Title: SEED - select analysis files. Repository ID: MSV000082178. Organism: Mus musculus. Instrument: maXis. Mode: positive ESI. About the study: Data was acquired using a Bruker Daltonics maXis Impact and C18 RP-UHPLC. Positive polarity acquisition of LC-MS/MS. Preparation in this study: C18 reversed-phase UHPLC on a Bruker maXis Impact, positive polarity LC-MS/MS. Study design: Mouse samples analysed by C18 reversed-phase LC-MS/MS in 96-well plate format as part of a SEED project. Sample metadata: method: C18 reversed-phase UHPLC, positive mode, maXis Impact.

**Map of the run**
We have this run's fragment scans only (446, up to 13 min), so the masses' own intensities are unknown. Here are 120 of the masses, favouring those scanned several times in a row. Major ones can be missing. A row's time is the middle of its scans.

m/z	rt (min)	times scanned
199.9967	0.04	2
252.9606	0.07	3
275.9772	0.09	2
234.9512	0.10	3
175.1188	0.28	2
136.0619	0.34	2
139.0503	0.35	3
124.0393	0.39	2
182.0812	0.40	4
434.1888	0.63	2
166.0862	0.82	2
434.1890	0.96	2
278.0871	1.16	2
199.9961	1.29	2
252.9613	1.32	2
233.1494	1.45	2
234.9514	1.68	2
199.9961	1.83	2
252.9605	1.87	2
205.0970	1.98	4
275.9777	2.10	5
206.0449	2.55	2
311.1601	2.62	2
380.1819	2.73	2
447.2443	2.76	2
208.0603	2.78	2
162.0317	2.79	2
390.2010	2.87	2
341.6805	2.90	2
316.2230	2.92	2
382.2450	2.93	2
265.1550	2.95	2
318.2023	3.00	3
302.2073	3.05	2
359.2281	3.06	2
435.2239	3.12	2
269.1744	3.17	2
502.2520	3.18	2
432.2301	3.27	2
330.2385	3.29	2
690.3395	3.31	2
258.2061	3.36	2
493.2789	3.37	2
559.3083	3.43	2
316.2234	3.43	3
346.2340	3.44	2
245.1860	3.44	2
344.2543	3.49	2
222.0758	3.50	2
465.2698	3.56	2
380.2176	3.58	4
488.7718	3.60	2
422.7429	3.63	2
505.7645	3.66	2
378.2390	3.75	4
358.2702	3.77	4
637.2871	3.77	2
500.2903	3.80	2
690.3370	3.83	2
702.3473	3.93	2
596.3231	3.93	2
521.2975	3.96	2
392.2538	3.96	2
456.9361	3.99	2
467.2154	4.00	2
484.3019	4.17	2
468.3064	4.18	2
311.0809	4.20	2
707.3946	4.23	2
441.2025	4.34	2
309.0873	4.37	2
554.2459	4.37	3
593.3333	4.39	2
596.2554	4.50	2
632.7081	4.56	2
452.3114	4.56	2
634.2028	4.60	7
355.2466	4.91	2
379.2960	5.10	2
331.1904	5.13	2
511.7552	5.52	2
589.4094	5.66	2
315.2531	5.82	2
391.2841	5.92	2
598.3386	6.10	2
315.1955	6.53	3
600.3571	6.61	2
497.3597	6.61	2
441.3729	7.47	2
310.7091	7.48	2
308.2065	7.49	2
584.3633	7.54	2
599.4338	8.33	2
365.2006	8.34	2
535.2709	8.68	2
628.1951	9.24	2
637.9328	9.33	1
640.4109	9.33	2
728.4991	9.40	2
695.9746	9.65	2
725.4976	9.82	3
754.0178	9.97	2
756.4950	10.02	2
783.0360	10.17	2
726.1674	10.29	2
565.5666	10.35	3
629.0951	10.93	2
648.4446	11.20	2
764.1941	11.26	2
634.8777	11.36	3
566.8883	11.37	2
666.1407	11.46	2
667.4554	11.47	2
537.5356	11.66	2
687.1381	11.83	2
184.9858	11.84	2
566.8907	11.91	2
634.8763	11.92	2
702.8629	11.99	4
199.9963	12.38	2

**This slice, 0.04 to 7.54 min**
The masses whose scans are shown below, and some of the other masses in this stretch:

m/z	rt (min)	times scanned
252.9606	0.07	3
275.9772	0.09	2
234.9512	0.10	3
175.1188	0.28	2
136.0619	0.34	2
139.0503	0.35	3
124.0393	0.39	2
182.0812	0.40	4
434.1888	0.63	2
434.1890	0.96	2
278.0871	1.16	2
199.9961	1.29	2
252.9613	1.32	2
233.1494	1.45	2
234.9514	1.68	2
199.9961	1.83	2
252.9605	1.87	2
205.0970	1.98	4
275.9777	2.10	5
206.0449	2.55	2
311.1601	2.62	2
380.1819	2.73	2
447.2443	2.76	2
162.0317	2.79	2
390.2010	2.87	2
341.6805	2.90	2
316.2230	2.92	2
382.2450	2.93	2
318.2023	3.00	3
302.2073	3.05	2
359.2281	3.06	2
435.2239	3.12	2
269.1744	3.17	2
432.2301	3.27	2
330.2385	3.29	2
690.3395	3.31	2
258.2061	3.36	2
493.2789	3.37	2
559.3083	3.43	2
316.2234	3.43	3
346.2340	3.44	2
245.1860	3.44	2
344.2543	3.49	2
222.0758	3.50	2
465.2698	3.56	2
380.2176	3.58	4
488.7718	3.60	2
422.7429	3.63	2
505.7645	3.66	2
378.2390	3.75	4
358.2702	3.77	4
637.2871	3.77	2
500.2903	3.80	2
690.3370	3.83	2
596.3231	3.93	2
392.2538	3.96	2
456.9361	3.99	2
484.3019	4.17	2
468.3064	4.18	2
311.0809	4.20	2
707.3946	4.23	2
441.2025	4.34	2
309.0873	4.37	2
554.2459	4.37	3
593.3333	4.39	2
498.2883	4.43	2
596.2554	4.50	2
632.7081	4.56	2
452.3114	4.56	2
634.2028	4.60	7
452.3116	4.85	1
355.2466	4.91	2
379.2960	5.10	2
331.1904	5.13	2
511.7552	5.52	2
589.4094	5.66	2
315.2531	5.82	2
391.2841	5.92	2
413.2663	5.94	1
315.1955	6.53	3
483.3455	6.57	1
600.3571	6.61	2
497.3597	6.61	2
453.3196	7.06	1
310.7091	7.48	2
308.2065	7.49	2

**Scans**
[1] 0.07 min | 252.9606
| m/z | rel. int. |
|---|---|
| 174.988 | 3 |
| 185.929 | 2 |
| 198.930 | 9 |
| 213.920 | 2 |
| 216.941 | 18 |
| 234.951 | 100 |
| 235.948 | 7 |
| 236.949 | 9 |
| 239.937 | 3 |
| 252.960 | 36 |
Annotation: Reads as inorganic or metal-containing ion.

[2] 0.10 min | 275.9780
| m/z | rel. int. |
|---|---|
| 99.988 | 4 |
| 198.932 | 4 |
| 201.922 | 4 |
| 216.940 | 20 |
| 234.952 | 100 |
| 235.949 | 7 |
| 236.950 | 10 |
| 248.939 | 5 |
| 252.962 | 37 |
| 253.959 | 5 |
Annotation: Reads as inorganic or metal-containing ion.

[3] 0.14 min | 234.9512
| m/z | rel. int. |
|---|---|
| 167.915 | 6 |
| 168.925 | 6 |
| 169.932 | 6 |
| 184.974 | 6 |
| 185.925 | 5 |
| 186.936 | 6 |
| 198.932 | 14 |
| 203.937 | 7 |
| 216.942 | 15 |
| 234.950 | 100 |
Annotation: Reads as inorganic or metal-containing ion.

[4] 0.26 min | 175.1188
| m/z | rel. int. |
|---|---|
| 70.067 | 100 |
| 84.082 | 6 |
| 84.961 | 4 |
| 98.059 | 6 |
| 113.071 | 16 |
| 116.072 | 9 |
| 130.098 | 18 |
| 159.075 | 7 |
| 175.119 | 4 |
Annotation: Ion formula C6H15N4O2+; adduct and structure open. A better scan would help confirm this.

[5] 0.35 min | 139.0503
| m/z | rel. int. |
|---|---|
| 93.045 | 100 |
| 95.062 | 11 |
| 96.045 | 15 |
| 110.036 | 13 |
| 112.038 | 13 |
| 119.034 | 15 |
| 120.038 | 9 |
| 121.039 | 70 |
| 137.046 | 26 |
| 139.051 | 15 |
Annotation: [M+H]+ of C6H6N2O2, probably Urocanic acid, O=C(O)C=Cc1cnc[nH]1. Likely class: Azoles.
Ranked candidates for C6H6N2O2 [M+H]+:
- Urocanic acid, O=C(O)C=Cc1cnc[nH]1: 83%
- 2-(1H-pyrimidin-6-ylidene)acetic acid, O=C(O)C=C1C=CN=CN1: 6%
- other: 11%
Fragment ions:
- 93.045 C5H5N2+
- 121.039 C6H5N2O+

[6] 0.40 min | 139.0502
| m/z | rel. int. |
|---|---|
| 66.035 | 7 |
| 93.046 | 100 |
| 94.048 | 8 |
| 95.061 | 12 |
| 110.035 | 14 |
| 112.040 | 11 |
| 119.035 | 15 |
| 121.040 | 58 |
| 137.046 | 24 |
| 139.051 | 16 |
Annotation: [M+H]+ of C6H6N2O2, probably Urocanic acid, O=C(O)C=Cc1cnc[nH]1. Likely class: Azoles.
Ranked candidates for C6H6N2O2 [M+H]+:
- Urocanic acid, O=C(O)C=Cc1cnc[nH]1: 83%
- 2-(1H-pyrimidin-6-ylidene)acetic acid, O=C(O)C=C1C=CN=CN1: 6%
- other: 11%
Fragment ions:
- 93.046 C5H5N2+
- 95.061 C5H7N2+
- 112.040 C5H6NO2+
- 121.040 C6H5N2O+

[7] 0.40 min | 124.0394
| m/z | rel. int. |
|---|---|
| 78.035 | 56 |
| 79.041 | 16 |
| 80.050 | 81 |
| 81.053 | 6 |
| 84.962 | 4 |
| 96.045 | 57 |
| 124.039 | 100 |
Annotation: [M+H]+ of C6H5NO2, probably nicotinic acid, O=C(O)c1cccnc1. Likely class: Pyridines and derivatives.
Ranked candidates for C6H5NO2 [M+H]+:
- nicotinic acid, O=C(O)c1cccnc1: 89%
- other: 11%
Fragment ions:
- 80.050 C5H6N+
- 96.045 C5H6NO+
- 124.039 C6H6NO2+ (precursor)

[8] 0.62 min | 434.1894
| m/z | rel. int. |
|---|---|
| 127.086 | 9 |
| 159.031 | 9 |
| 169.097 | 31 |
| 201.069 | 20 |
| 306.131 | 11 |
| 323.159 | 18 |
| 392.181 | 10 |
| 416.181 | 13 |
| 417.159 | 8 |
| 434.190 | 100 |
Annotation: Ion formula probably C17H32N5O4S2+.
Fragment ions:
- 127.086 C6H11N2O+
- 159.031 C9H5NO2+•
- 169.097 C8H13N2O2+
- 201.069 C8H13N2O2S+
- 306.131 C12H24N3O2S2+
- 434.190 C17H32N5O4S2+ (precursor)

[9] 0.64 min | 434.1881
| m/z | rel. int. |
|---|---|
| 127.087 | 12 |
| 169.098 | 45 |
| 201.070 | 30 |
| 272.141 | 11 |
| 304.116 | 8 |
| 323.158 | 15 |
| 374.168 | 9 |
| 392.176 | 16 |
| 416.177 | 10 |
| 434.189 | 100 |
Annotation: Likely formula C17H31N5O4S2 ([M+H]+, ion C17H32N5O4S2+). A better scan would help confirm this.
Fragment ions:
- 127.087 C6H11N2O+
- 169.098 C8H13N2O2+
- 374.168 C15H28N5O2S2+
- 434.189 C17H32N5O4S2+ (precursor)

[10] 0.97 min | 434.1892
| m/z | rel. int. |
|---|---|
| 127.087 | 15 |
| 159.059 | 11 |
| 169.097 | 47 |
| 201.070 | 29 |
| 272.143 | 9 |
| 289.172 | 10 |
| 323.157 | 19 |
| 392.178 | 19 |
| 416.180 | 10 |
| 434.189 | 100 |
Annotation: Likely formula C17H31N5O4S2 ([M+H]+, ion C17H32N5O4S2+). Likely class: Carboxylic acids and derivatives.
Fragment ions:
- 127.087 C6H11N2O+
- 159.059 C6H11N2OS+
- 169.097 C8H13N2O2+
- 272.143 C12H22N3O2S+
- 323.157 C12H27N4O2S2+
- 392.178 C15H30N5O3S2+
- 416.180 C17H30N5O3S2+
- 434.189 C17H32N5O4S2+ (precursor)

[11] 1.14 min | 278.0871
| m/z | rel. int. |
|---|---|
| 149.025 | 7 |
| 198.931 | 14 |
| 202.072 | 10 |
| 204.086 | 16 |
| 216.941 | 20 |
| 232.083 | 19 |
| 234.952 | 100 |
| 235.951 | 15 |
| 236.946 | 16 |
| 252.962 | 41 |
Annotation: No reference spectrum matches. Formula: undetermined. Mass differences fit CH2O2 to 232.083, C2H2O3 to 204.086.

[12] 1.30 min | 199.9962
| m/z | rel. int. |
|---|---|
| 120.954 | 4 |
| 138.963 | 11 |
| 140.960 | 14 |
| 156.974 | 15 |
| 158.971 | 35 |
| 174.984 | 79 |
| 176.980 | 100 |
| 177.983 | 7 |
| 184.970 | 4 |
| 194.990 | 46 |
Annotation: Reads as inorganic or metal-containing ion.

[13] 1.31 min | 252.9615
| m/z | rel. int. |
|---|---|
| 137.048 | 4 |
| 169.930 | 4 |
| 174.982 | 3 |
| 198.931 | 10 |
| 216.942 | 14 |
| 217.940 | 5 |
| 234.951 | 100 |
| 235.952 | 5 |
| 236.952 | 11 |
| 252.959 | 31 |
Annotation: Reads as inorganic or metal-containing ion.

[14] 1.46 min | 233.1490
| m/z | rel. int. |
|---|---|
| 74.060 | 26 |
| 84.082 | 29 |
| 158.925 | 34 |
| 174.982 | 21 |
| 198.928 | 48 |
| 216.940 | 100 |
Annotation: Ion formula C10H21N2O4+; adduct and structure open. A better scan would help confirm this. Much of the strong signal is not assigned to this ion.

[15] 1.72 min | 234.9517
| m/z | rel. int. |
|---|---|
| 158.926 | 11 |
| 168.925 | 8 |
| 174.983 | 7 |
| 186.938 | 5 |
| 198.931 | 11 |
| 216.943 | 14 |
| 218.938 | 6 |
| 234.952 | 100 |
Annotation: Reads as inorganic or metal-containing ion.

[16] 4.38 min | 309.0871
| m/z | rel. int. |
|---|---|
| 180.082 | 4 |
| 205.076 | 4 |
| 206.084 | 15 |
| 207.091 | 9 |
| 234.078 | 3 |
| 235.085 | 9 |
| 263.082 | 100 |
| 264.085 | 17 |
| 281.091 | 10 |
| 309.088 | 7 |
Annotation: [M+H]+ of C17H12N2O4, probably Flazin, O=C(O)c1cc2c([nH]c3ccccc32)c(-c2ccc(CO)o2)n1. Likely class: Harmala alkaloids.
Ranked candidates for C17H12N2O4 [M+H]+:
- Flazin, O=C(O)c1cc2c([nH]c3ccccc32)c(-c2ccc(CO)o2)n1: 81%
- other: 19%
Fragment ions:
- 205.076 C14H9N2+
- 206.084 C14H10N2+•
- 207.091 C14H11N2+
- 263.082 C16H11N2O2+
- 281.091 C16H13N2O3+
- 309.088 C17H13N2O4+ (precursor)

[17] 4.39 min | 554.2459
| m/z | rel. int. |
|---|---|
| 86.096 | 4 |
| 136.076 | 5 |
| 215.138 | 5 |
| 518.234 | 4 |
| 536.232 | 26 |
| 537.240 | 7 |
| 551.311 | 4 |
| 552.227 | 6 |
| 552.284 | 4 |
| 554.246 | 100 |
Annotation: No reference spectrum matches. Formula: undetermined. Small ions: 136.076 C8H10NO+, 86.096 C5H12N+. Commonly read as 136.076 (tyrosine immonium), 86.096 (leucine or isoleucine immonium), though other structures fit.

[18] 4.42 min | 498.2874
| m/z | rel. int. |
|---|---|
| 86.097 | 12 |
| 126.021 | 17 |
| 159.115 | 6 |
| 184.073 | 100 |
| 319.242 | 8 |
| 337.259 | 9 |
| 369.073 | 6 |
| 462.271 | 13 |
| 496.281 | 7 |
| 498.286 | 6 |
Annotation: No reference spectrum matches. Formula: undetermined. Small ions: 86.097 C5H12N+.

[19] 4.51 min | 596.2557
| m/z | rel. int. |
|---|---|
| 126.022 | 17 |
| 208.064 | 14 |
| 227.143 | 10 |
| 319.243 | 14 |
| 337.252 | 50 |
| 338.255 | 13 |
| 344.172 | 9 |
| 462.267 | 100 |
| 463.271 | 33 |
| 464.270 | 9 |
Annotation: Ion formula C26H46NO10S2+; adduct and structure open. Likely class: Steroids and steroid derivatives.
Fragment ions:
- 126.022 C2H8NO3S+
- 208.064 C7H14NO4S+
- 227.143 C16H19O+
- 319.243 C24H31+
- 337.252 C24H33O+

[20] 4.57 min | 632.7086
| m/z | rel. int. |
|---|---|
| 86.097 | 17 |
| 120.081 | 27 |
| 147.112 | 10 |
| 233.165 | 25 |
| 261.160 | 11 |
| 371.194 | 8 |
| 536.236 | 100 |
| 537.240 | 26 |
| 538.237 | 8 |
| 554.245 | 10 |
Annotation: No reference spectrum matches. Formula: undetermined. Small ions: 86.097 C5H12N+. Commonly read as 86.097 (leucine or isoleucine immonium), though other structures fit.

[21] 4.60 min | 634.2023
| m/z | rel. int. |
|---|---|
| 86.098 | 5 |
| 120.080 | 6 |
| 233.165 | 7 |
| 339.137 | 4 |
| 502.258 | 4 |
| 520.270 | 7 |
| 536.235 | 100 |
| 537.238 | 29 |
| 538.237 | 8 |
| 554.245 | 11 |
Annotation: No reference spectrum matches. Formula: undetermined. Mass differences fit SO3 to 554.245.

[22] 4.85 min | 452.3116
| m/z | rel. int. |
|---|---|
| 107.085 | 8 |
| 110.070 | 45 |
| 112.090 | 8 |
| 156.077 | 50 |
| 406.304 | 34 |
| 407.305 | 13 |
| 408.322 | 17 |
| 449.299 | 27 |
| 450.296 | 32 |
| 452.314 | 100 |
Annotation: Likely formula C24H41N3O5 ([M+H]+, ion C24H42N3O5+).

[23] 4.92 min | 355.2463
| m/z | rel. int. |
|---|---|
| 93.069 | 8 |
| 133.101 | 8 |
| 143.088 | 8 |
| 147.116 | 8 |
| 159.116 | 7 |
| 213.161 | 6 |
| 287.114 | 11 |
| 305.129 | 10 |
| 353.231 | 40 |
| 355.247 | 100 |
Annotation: Ion formula probably C18H36NaO5+. This ion alone may not settle the call.

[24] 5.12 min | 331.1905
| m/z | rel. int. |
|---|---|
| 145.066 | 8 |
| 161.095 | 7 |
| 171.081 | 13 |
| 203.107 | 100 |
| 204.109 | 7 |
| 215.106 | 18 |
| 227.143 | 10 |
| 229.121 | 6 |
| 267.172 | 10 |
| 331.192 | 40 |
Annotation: Likely formula C20H26O4 ([M+H]+, ion C20H27O4+). A better scan would help confirm this.
Fragment ions:
- 171.081 C12H11O+
- 203.107 C13H15O2+
- 215.106 C14H15O2+
- 227.143 C16H19O+
- 331.192 C20H27O4+ (precursor)

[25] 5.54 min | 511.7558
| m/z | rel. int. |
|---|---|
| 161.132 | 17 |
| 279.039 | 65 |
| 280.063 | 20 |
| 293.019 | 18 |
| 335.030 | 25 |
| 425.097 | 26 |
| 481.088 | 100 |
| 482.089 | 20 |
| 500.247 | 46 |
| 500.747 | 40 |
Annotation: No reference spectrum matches. Formula: undetermined. Small ions: 161.132 C12H17+.

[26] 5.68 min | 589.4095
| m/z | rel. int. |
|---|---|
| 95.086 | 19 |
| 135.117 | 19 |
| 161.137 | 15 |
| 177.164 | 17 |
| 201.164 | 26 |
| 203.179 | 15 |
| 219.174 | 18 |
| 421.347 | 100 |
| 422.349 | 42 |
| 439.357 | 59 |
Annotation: Likely formula C35H56O7 ([M+H]+, ion C35H57O7+).
Fragment ions:
- 95.086 C7H11+
- 135.117 C10H15+
- 177.164 C13H21+
- 201.164 C15H21+
- 203.179 C15H23+
- 219.174 C15H23O+
- 421.347 C30H45O+
- 439.357 C30H47O2+

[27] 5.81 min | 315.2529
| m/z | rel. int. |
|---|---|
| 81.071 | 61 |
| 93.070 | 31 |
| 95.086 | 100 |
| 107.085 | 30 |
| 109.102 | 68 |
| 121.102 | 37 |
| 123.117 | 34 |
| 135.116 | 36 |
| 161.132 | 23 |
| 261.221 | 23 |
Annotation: Likely formula C18H34O4 ([M+H]+, ion C18H35O4+).
Ranked candidates for C18H34O4 [M+H]+:
- 18-hydroxy-(9,10)-epoxy-octadecanoate, O=C(O)CCCCCCCC1OC1CCCCCCCCO: 11%
- other: 89%
Fragment ions:
- 81.071 C6H9+
- 93.070 C7H9+
- 95.086 C7H11+
- 107.085 C8H11+
- 109.102 C8H13+
- 121.102 C9H13+
- 123.117 C9H15+
- 135.116 C10H15+
- 161.132 C12H17+
- 261.221 C18H29O+

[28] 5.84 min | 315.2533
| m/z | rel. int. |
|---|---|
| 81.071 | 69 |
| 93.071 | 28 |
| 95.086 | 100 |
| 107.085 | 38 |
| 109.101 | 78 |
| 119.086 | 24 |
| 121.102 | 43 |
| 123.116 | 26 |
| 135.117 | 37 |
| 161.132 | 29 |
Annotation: Likely formula C18H34O4 ([M+H]+, ion C18H35O4+).
Ranked candidates for C18H34O4 [M+H]+:
- 18-hydroxy-(9,10)-epoxy-octadecanoate, O=C(O)CCCCCCCC1OC1CCCCCCCCO: 11%
- other: 89%
Fragment ions:
- 81.071 C6H9+
- 93.071 C7H9+
- 95.086 C7H11+
- 107.085 C8H11+
- 109.101 C8H13+
- 119.086 C9H11+
- 121.102 C9H13+
- 123.116 C9H15+
- 135.117 C10H15+
- 161.132 C12H17+

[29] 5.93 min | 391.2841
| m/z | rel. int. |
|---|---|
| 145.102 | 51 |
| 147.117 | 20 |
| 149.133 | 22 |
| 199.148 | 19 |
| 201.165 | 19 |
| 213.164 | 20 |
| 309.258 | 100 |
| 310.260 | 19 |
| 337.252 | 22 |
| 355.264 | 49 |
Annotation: Putatively 12-Ketolithocholic acid (C24H38O4, [M+H]+): CC(CCC(=O)O)C1CCC2C3CCC4CC(O)CCC4(C)C3CC(=O)C12C. Belongs to Steroids and steroid derivatives.
Fragment ions:
- 145.102 C11H13+
- 147.117 C11H15+
- 149.133 C11H17+
- 199.148 C15H19+
- 201.165 C15H21+
- 213.164 C16H21+
- 309.258 C23H33+
- 337.252 C24H33O+
- 355.264 C24H35O2+

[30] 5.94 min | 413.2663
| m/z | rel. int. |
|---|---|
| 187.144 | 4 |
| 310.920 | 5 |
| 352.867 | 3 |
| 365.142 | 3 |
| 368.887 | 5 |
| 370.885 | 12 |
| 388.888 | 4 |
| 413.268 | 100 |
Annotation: Comes out with scan 29, and the two masses fit one molecule, C24H38O4, as [M+H]+ there and [M+Na]+ here. That would make the ion C24H38NaO4+.

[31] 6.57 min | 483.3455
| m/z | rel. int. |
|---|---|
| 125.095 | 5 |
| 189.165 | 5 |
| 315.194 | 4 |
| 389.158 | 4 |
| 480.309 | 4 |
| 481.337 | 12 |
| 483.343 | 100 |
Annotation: Ion formula probably C29H48NaO4+. This ion alone may not settle the call.

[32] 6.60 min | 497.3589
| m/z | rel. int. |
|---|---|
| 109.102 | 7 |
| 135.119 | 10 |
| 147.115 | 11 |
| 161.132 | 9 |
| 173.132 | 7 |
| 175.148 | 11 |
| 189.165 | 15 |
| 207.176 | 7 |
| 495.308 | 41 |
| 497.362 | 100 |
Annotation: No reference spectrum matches. Formula: undetermined. Small ions: 173.132 C13H17+, 109.102 C8H13+.

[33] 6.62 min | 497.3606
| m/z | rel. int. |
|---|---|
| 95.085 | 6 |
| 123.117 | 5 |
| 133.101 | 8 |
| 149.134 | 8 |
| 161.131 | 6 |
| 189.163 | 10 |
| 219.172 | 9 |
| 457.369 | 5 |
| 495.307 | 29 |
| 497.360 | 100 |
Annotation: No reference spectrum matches. Formula: undetermined. Small ions: 95.085 C7H11+.

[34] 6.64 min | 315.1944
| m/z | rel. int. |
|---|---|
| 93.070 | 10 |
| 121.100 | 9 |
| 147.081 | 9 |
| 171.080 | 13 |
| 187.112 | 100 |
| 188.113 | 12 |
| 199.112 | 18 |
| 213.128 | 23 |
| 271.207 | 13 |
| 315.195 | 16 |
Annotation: [M+H]+ of C20H26O3; best candidate, uncertain: CC(C)c1ccc2c(c1)C(=O)CC1C(C)(C(=O)O)CCCC21C. Likely class: Prenol lipids.
Ranked candidates for C20H26O3 [M+H]+:
- CC(C)c1ccc2c(c1)C(=O)CC1C(C)(C(=O)O)CCCC21C: 63%
- CC(C)c1ccc2c(c1)C(=O)CC1C(C)(C)CCCC21C(=O)O: 6%
- CC(C)c1ccc2c(c1)C(=O)CC1C(C)(OC=O)CCCC21C: 5%
- CC(C)c1ccc2c(c1)CC(=O)C1C(C)(C(=O)O)CCCC21C: 4%
- CC(C)c1ccc2c(c1)C(=O)CC1(C)C(C(=O)O)CCCC21C: 4%
- other: 18%
Fragment ions:
- 93.070 C7H9+
- 147.081 C10H11O+
- 171.080 C12H11O+
- 187.112 C13H15O+
- 199.112 C14H15O+
- 213.128 C15H17O+
- 315.195 C20H27O3+ (precursor)

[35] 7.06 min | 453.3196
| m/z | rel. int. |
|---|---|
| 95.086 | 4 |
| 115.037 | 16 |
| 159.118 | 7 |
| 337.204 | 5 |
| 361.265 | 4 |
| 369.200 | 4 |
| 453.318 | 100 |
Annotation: Likely formula C24H46O6 ([M+Na]+, ion C24H46NaO6+). A better scan would help confirm this.
Fragment ions:
- 95.086 C7H11+
- 115.037 C3H8NaO3+
- 159.118 C12H15+
- 453.318 C24H46NaO6+ (precursor)

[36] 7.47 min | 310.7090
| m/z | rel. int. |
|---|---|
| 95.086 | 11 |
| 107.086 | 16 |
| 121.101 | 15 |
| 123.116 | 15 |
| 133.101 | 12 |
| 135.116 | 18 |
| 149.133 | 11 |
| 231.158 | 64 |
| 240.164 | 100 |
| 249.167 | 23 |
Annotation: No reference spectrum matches. Formula: undetermined. Small ions: 107.086 C8H11+.

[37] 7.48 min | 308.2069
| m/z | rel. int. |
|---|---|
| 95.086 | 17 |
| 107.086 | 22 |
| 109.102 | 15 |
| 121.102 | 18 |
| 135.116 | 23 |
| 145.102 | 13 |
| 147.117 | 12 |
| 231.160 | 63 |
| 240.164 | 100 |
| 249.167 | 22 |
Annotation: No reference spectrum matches. Formula: undetermined. Small ions: 107.086 C8H11+.

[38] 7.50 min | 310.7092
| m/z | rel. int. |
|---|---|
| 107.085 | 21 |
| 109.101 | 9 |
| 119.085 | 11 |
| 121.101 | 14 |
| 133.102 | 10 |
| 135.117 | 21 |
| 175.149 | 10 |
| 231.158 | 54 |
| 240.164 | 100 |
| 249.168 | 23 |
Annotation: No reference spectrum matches. Formula: undetermined. Small ions: 109.101 C8H13+, 107.085 C8H11+.

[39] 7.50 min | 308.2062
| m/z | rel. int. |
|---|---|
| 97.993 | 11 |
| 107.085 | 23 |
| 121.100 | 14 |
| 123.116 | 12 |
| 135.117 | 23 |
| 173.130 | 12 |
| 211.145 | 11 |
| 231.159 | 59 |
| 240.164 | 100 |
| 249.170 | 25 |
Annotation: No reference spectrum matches. Formula: undetermined.

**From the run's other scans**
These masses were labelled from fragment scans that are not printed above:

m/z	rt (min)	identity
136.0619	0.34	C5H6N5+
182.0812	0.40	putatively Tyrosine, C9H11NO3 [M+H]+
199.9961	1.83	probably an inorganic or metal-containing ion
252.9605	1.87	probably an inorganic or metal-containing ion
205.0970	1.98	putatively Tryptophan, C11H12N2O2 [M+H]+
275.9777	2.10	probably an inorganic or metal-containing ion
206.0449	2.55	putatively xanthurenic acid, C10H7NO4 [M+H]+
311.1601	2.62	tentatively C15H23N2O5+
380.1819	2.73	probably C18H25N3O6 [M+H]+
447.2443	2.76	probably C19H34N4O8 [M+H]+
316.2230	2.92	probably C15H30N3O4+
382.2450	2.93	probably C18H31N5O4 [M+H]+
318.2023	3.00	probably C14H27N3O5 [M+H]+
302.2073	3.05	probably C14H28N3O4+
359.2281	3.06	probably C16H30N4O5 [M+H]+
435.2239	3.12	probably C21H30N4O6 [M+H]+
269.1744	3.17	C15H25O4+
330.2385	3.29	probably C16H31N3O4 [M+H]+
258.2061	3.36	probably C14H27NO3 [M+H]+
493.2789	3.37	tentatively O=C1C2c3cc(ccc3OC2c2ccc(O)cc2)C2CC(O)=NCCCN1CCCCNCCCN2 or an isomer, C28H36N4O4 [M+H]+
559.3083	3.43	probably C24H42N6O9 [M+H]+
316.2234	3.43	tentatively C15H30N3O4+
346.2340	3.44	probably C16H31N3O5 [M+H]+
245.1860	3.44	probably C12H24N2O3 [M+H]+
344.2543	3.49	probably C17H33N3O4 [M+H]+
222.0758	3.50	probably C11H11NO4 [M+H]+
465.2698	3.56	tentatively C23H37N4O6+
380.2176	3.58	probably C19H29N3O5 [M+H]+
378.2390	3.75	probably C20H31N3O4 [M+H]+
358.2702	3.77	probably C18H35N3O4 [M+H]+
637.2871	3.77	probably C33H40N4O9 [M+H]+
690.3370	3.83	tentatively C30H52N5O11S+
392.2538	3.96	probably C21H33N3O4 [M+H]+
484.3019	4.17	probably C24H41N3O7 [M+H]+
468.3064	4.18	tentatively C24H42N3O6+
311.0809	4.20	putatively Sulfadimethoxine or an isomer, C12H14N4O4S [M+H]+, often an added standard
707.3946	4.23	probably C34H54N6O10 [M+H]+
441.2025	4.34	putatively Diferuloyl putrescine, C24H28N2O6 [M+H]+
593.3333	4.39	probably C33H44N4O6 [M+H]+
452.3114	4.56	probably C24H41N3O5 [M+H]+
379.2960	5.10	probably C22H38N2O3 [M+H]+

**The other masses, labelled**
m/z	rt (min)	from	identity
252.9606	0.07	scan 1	probably an inorganic or metal-containing ion
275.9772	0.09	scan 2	probably an inorganic or metal-containing ion
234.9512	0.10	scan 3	probably an inorganic or metal-containing ion
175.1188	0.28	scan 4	probably C6H15N4O2+
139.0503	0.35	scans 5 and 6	likely Urocanic acid, C6H6N2O2 [M+H]+
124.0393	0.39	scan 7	likely nicotinic acid, C6H5NO2 [M+H]+
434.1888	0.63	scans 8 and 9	probably C17H31N5O4S2 [M+H]+
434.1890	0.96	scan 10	probably C17H31N5O4S2 [M+H]+
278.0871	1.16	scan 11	unknown
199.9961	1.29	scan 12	probably an inorganic or metal-containing ion
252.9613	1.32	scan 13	probably an inorganic or metal-containing ion
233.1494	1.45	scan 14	probably C10H21N2O4+ (the spectrum may be mixed)
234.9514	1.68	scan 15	probably an inorganic or metal-containing ion
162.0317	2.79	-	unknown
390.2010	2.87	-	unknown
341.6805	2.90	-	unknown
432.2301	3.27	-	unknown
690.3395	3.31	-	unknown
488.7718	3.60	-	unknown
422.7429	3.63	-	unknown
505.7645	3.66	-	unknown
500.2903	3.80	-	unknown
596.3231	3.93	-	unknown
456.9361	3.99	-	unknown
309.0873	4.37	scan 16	likely Flazin, C17H12N2O4 [M+H]+
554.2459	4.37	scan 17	unknown
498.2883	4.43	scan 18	unknown
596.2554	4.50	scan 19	C26H46NO10S2+
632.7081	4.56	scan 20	unknown
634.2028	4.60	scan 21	unknown
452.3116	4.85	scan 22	probably C24H41N3O5 [M+H]+
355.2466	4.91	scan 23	tentatively C18H36NaO5+
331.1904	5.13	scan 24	probably C20H26O4 [M+H]+
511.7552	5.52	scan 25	unknown
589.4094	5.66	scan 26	probably C35H56O7 [M+H]+
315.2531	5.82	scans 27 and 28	probably C18H34O4 [M+H]+
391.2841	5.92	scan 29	putatively 12-Ketolithocholic acid, C24H38O4 [M+H]+
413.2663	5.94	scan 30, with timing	probably [M+Na]+ of the molecule that gives 391.2841 (putatively 12-Ketolithocholic acid)
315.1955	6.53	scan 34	tentatively CC(C)c1ccc2c(c1)C(=O)CC1C(C)(C(=O)O)CCCC21C, C20H26O3 [M+H]+
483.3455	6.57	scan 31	tentatively C29H48NaO4+
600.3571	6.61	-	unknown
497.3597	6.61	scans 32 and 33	unknown
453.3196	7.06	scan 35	probably C24H46O6 [M+Na]+
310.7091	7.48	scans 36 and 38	unknown
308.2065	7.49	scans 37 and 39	unknown

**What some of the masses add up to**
- At 5.92 min, 2 masses probably come from one molecule, putatively 12-Ketolithocholic acid (C24H38O4): 391.2841 [M+H]+ and 413.2663 [M+Na]+.